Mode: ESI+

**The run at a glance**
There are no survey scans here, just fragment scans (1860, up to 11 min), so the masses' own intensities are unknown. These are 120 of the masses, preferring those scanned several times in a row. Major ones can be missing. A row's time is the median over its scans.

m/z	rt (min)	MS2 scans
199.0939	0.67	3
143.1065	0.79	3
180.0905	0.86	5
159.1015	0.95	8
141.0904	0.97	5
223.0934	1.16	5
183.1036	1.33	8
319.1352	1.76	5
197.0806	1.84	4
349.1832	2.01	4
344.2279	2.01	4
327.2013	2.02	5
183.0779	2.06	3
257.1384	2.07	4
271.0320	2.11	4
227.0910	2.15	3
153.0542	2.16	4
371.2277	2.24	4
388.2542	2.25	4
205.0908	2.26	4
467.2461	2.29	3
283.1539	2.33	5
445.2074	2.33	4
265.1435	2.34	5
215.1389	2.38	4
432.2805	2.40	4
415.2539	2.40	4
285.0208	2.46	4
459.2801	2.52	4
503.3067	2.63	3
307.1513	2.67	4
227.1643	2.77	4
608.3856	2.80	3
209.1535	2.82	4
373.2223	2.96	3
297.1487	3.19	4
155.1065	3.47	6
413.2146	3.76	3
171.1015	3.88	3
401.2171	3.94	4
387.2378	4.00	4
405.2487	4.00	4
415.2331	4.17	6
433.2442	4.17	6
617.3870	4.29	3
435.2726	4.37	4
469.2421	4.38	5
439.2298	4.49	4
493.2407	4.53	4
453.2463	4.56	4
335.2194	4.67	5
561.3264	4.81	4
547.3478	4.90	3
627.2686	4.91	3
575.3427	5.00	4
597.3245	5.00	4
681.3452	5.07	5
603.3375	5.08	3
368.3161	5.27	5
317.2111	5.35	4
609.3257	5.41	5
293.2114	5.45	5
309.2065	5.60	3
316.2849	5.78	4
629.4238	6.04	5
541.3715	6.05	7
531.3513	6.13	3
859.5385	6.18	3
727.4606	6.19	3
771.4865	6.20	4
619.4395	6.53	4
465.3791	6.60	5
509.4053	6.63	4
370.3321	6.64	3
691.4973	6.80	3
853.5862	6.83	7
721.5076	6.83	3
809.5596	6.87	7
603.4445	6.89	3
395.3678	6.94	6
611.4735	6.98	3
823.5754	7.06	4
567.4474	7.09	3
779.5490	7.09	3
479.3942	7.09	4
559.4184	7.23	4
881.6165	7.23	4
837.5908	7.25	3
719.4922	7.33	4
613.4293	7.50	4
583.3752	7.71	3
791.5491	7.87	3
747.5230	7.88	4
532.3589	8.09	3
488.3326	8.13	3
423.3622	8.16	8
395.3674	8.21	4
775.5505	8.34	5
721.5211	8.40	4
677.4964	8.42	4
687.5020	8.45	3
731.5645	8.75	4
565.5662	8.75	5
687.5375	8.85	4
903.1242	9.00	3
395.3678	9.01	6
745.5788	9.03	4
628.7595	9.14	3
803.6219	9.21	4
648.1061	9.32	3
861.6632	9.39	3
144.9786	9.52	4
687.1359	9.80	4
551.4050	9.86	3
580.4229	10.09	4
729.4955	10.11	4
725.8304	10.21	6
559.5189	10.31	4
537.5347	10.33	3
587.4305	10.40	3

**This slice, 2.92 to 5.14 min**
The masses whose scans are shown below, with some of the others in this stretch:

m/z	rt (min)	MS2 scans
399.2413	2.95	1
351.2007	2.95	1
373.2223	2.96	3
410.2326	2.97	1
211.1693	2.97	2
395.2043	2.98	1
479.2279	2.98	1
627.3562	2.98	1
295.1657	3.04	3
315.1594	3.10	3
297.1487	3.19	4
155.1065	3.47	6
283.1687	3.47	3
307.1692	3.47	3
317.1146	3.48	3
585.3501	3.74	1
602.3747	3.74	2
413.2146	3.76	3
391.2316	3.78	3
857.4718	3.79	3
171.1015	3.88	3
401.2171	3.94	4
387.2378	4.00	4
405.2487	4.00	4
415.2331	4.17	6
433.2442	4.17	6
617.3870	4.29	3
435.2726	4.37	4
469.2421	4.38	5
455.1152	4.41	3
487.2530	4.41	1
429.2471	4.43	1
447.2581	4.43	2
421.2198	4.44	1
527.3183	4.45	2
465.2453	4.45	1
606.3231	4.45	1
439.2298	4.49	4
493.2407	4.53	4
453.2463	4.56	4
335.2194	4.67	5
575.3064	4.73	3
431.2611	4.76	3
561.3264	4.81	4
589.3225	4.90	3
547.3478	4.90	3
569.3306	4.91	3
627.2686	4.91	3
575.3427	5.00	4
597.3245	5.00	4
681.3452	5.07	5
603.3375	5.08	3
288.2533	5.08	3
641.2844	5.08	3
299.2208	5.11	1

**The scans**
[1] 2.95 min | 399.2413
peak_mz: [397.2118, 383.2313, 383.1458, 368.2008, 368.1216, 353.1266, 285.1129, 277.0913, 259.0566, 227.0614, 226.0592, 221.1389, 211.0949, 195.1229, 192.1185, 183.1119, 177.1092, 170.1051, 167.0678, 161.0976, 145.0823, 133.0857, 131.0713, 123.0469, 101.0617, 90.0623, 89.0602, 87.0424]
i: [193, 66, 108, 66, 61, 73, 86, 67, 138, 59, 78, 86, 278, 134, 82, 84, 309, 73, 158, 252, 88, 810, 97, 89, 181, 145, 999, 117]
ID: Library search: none. Formula: undetermined. Low-mass fragments fit 133.0857 C6H13O3+, 89.0602 C4H9O2+. Often a marker: 133.0857 (polyethylene glycol unit), 89.0602 (polyethylene glycol unit); isomers are possible.

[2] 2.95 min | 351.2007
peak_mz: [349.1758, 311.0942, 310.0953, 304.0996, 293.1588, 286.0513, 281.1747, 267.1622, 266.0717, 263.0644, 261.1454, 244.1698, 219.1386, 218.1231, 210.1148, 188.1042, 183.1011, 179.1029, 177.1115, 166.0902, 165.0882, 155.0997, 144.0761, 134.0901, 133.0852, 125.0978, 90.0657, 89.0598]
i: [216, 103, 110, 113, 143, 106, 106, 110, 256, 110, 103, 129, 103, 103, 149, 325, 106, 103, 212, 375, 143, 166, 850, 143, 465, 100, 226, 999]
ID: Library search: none. Formula: undetermined. Low-mass fragments fit 144.0761 C5H10N3O2+, 89.0598 C4H9O2+. Often a marker: 89.0598 (polyethylene glycol unit); isomers are possible.

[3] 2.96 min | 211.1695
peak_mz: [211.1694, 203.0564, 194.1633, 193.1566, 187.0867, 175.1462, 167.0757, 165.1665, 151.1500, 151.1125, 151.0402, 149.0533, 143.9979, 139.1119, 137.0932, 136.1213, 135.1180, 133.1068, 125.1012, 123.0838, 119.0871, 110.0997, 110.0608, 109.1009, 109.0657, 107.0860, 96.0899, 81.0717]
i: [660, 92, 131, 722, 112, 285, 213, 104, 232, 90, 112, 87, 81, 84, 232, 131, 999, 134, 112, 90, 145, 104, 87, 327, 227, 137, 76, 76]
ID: Ion formula C13H23O2+; adduct and structure open. This scan alone may not settle the call.

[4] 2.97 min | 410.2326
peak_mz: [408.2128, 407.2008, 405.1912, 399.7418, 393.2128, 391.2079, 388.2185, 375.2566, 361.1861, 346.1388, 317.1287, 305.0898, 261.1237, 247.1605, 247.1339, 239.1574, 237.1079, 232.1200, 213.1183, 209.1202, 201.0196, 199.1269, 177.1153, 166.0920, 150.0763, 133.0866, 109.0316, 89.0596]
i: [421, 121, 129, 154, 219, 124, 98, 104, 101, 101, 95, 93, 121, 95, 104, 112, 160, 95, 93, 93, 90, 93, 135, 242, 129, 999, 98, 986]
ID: Ion formula probably C25H32NO4+.
Peak assignments:
177.1153 C11H15NO+•
150.0763 C5H12NO4+

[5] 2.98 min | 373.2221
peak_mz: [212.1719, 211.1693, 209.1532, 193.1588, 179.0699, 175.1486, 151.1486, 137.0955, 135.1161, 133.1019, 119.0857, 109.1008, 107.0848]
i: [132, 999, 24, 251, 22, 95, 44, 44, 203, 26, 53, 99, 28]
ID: [M+H]+ of C19H32O7; a weak lead is CC1=C(CCC(C)OC2OC(CO)C(O)C(O)C2O)C(C)(C)CC(=O)C1 or something close to it. Likely class: Fatty Acyls.
Peak assignments:
211.1693 C13H23O2+
193.1588 C13H21O+
175.1486 C13H19+
151.1486 C11H19+
137.0955 C9H13O+
135.1161 C10H15+
119.0857 C9H11+
109.1008 C8H13+

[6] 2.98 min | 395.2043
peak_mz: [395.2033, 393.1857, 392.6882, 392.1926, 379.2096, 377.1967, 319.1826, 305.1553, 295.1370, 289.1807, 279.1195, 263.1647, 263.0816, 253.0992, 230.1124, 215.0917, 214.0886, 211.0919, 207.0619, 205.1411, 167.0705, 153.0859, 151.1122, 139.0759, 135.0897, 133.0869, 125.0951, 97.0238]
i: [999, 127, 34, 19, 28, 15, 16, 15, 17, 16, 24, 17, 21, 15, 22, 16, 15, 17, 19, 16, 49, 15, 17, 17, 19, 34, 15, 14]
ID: Appears at about the same time as scan 5, and together they fit one molecule, C19H32O7, as [M+H]+ there and [M+Na]+ here. So this ion is probably C19H32NaO7+.

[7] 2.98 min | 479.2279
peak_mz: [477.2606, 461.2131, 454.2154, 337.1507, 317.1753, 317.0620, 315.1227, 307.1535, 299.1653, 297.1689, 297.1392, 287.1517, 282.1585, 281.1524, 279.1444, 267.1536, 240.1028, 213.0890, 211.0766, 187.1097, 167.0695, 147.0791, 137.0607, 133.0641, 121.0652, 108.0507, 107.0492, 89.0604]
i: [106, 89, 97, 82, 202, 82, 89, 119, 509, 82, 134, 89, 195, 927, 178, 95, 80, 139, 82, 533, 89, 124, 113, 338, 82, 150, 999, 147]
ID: Likely formula C25H34O9 ([M+H]+, ion C25H35O9+).
Possible structures for C25H34O9 [M+H]+ (probability):
38% OCC1OC(OC(CCc2ccc(O)cc2)CC(O)CCc2ccc(O)cc2)C(O)C(O)C1O
6% OCC1OC(OC(CCc2ccc(O)cc2)C(O)CCCc2ccc(O)cc2)C(O)C(O)C1O
5% OCC1OC(OC(CCCCc2ccc(O)c(O)c2)CCc2ccc(O)cc2)C(O)C(O)C1O
51% none of these
Peak assignments:
317.1753 C19H25O4+
315.1227 C18H19O5+
307.1535 C17H23O5+
299.1653 C19H23O3+
297.1689 C16H25O5+
281.1524 C19H21O2+
279.1444 C12H23O7+
167.0695 C9H11O3+
133.0641 C9H9O+
121.0652 C8H9O+
107.0492 C7H7O+
89.0604 C4H9O2+

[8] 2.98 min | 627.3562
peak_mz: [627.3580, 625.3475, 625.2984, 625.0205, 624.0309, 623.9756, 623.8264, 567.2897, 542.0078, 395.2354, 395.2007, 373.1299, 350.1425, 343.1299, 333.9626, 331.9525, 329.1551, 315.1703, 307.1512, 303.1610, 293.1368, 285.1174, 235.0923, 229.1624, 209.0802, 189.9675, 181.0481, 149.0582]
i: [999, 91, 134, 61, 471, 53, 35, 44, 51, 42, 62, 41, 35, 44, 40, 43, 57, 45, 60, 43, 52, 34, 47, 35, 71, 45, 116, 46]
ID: Ion formula probably C27H56NaO14+. This ion alone may not settle the call.

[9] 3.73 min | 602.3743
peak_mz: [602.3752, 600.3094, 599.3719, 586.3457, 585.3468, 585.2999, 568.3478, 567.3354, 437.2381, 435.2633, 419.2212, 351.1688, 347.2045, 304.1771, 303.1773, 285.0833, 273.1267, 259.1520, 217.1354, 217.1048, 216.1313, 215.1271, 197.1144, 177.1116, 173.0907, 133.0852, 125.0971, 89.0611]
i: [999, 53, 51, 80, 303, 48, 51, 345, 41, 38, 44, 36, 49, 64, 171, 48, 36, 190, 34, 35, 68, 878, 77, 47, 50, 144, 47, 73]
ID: [M+NH4]+ of C27H52O13; best candidate, uncertain: C#CCOCCOCCOCCOCCOCCOCCOCCOCCOCCOCCOCCOCCO. This scan alone may not settle the call.
Possible structures for C27H52O13 [M+NH4]+ (probability):
66% C#CCOCCOCCOCCOCCOCCOCCOCCOCCOCCOCCOCCOCCO
34% none of these
Peak assignments:
602.3752 C27H56NO13+ precursor
585.3468 C27H53O13+
567.3354 C27H51O12+
273.1267 C20H17O+
215.1271 C11H19O4+
177.1116 C8H17O4+
133.0852 C6H13O3+

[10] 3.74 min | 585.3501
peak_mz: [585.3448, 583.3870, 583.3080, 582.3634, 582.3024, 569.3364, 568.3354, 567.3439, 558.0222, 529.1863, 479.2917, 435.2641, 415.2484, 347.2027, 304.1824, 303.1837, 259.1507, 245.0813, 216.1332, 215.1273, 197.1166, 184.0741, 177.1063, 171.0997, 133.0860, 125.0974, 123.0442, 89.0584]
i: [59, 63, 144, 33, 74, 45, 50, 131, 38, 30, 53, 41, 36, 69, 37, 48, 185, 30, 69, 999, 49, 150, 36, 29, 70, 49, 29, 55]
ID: Comes out with scan 9, and the two masses fit one molecule, C27H52O13, as [M+NH4]+ there and [M+H]+ here. The ion is then C27H53O13+.
Peak assignments:
585.3448 C27H53O13+ precursor
215.1273 C11H19O4+
197.1166 C11H17O3+
133.0860 C6H13O3+

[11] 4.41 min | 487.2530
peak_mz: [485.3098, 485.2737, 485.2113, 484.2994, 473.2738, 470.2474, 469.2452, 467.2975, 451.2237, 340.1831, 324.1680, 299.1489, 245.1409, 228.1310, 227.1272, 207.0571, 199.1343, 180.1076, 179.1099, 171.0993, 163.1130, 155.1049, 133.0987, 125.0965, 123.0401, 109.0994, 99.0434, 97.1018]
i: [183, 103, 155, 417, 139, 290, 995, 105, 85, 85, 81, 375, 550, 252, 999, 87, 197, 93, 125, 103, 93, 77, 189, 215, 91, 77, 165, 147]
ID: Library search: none. Formula: undetermined. Low-mass fragments fit 125.0965 C8H13O+, 97.1018 C7H13+.

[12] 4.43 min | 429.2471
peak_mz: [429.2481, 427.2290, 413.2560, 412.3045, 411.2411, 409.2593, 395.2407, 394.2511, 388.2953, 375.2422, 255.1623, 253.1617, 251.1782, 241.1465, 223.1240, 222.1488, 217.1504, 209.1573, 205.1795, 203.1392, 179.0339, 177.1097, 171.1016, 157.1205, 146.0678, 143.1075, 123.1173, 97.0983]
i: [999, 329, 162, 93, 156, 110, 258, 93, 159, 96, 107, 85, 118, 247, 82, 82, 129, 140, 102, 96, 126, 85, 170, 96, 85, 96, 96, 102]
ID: Ion formula probably C22H37O8+. This scan alone may not settle the call.

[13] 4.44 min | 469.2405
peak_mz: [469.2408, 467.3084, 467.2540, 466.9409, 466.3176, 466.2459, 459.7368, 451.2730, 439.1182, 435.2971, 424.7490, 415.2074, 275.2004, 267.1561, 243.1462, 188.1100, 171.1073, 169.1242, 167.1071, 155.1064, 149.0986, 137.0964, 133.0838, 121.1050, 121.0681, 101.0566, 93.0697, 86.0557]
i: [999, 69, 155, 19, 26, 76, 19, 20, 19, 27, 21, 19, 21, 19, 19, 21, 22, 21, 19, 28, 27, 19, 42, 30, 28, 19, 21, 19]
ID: Ion formula probably C23H34N4NaO5+. This ion alone may not settle the call.

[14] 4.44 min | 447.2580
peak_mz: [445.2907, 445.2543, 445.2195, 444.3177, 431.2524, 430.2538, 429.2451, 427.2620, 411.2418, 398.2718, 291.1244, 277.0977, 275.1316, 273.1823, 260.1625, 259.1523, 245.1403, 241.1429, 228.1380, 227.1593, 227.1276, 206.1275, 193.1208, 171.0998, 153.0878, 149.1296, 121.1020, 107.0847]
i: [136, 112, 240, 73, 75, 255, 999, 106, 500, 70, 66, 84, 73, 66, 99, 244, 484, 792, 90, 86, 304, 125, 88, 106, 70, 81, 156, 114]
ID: Ion formula probably C23H35N4O5+. This scan alone may not settle the call.

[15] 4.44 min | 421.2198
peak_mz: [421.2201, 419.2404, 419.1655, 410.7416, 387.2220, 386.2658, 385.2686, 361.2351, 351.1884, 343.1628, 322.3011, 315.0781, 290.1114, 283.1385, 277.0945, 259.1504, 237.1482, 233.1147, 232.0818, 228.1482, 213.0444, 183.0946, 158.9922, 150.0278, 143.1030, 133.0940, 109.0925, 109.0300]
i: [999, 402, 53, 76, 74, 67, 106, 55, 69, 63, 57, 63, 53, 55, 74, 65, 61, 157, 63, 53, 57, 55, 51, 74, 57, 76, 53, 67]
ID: Ion formula probably C21H34NaO7+. This scan alone may not settle the call.

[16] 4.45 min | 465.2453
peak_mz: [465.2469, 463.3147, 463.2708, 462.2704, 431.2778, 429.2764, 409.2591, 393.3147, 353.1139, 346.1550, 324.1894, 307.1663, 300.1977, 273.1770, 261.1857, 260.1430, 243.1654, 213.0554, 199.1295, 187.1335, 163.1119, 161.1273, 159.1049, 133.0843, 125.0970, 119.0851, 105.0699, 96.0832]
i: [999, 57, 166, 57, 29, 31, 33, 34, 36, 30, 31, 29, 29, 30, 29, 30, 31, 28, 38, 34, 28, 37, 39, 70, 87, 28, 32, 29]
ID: Ion formula probably C23H38NaO8+.

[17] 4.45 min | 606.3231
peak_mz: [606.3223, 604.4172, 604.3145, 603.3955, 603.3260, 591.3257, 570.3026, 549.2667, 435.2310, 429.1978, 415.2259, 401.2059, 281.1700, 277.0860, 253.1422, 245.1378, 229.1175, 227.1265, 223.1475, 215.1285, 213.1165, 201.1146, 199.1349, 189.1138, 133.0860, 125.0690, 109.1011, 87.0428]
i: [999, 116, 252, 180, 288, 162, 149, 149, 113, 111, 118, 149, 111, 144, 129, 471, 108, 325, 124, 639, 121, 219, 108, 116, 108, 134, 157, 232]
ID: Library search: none. Formula: undetermined. Neutral losses: 2 H2O to 570.3026. Low-mass fragments fit 133.0860 C6H13O3+, 109.1011 C8H13+. Often a marker: 133.0860 (polyethylene glycol unit); isomers are possible.

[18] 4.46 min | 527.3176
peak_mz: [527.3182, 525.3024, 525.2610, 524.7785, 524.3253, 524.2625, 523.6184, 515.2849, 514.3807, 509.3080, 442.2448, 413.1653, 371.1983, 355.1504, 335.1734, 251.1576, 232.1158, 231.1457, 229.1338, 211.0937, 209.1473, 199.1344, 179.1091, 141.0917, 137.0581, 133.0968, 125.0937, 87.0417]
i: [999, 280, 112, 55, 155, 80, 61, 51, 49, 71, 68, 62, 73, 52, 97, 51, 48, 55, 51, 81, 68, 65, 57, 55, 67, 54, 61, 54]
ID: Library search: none. Formula: undetermined. Neutral losses: H2O to 509.3080. Low-mass fragments fit 133.0968 C5H13N2O2+.

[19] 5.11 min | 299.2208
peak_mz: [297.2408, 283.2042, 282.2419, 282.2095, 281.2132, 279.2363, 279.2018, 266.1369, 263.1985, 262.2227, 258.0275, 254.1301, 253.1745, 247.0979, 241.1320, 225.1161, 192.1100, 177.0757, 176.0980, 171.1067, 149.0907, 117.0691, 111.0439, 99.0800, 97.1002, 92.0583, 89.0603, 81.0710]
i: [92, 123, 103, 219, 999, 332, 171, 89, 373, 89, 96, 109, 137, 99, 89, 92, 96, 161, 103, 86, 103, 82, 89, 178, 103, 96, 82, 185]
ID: Ion formula probably C17H31O4+.

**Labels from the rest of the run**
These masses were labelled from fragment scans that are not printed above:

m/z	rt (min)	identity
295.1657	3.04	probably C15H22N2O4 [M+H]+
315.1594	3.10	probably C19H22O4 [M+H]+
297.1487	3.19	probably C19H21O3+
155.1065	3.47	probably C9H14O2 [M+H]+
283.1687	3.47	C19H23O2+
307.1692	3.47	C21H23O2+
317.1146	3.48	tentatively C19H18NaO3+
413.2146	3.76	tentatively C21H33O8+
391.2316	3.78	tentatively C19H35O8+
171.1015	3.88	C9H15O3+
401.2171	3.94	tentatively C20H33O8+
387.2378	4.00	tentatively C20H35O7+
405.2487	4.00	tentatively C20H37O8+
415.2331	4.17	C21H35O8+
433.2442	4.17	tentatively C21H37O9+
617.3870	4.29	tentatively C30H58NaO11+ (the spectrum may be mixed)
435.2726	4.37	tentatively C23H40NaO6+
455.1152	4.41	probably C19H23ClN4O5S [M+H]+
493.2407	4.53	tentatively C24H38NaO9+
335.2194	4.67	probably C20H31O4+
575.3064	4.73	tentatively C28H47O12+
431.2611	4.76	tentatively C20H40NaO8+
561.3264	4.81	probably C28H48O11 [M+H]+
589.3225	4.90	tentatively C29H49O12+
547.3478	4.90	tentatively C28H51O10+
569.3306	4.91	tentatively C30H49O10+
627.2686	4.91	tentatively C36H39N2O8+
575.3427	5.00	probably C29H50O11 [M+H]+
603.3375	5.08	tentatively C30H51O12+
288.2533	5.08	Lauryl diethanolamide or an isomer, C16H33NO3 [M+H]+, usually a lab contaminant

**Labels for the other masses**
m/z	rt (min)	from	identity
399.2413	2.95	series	likely an ethoxylated polymer, in a series 44.026 Da apart in neutral mass
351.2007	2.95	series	likely an ethoxylated polymer, in a series 44.026 Da apart in neutral mass
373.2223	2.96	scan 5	tentatively CC1=C(CCC(C)OC2OC(CO)C(O)C(O)C2O)C(C)(C)CC(=O)C1 or an isomer, C19H32O7 [M+H]+
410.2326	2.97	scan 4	tentatively C25H32NO4+, in a PEG-type series, so probably a contaminant
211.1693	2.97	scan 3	probably C13H23O2+
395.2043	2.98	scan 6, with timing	probably [M+Na]+ of the molecule that gives 373.2223 (C19H32O7)
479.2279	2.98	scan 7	probably C25H34O9 [M+H]+
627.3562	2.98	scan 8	tentatively C27H56NaO14+
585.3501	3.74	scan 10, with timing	probably [M+H]+ of the molecule that gives 602.3747 (tentatively C#CCOCCOCCOCCOCCOCCOCCOCCOCCOCCOCCOCCOCCO), usually a lab contaminant
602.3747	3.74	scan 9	tentatively C#CCOCCOCCOCCOCCOCCOCCOCCOCCOCCOCCOCCOCCO, C27H52O13 [M+NH4]+, usually a lab contaminant
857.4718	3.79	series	likely an ethoxylated polymer, in a series 44.026 Da apart in neutral mass
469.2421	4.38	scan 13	tentatively C23H34N4NaO5+
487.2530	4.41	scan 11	unassigned
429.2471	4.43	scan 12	tentatively C22H37O8+
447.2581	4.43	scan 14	tentatively C23H35N4O5+
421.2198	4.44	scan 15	tentatively C21H34NaO7+
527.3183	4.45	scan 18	unassigned
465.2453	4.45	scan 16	tentatively C23H38NaO8+
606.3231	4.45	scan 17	unassigned
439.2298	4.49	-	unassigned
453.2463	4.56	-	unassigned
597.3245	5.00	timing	probably [M+Na]+ of the molecule that gives 575.3427 (C29H50O11)
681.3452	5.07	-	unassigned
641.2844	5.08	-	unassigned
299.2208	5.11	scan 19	tentatively C17H31O4+

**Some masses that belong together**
- At 2.96 min, 2 masses probably come from one molecule, tentatively CC1=C(CCC(C)OC2OC(CO)C(O)C(O)C2O)C(C)(C)CC(=O)C1 or an isomer (C19H32O7): 373.2223 [M+H]+ and 395.2043 [M+Na]+.
- At 3.74 min, 2 masses probably come from one molecule, tentatively C#CCOCCOCCOCCOCCOCCOCCOCCOCCOCCOCCOCCOCCO (C27H52O13), usually a lab contaminant: 602.3747 [M+NH4]+ and 585.3501 [M+H]+.
- At 5.00 min, 2 masses probably come from one molecule, C29H50O11: 575.3427 [M+H]+ and 597.3245 [M+Na]+.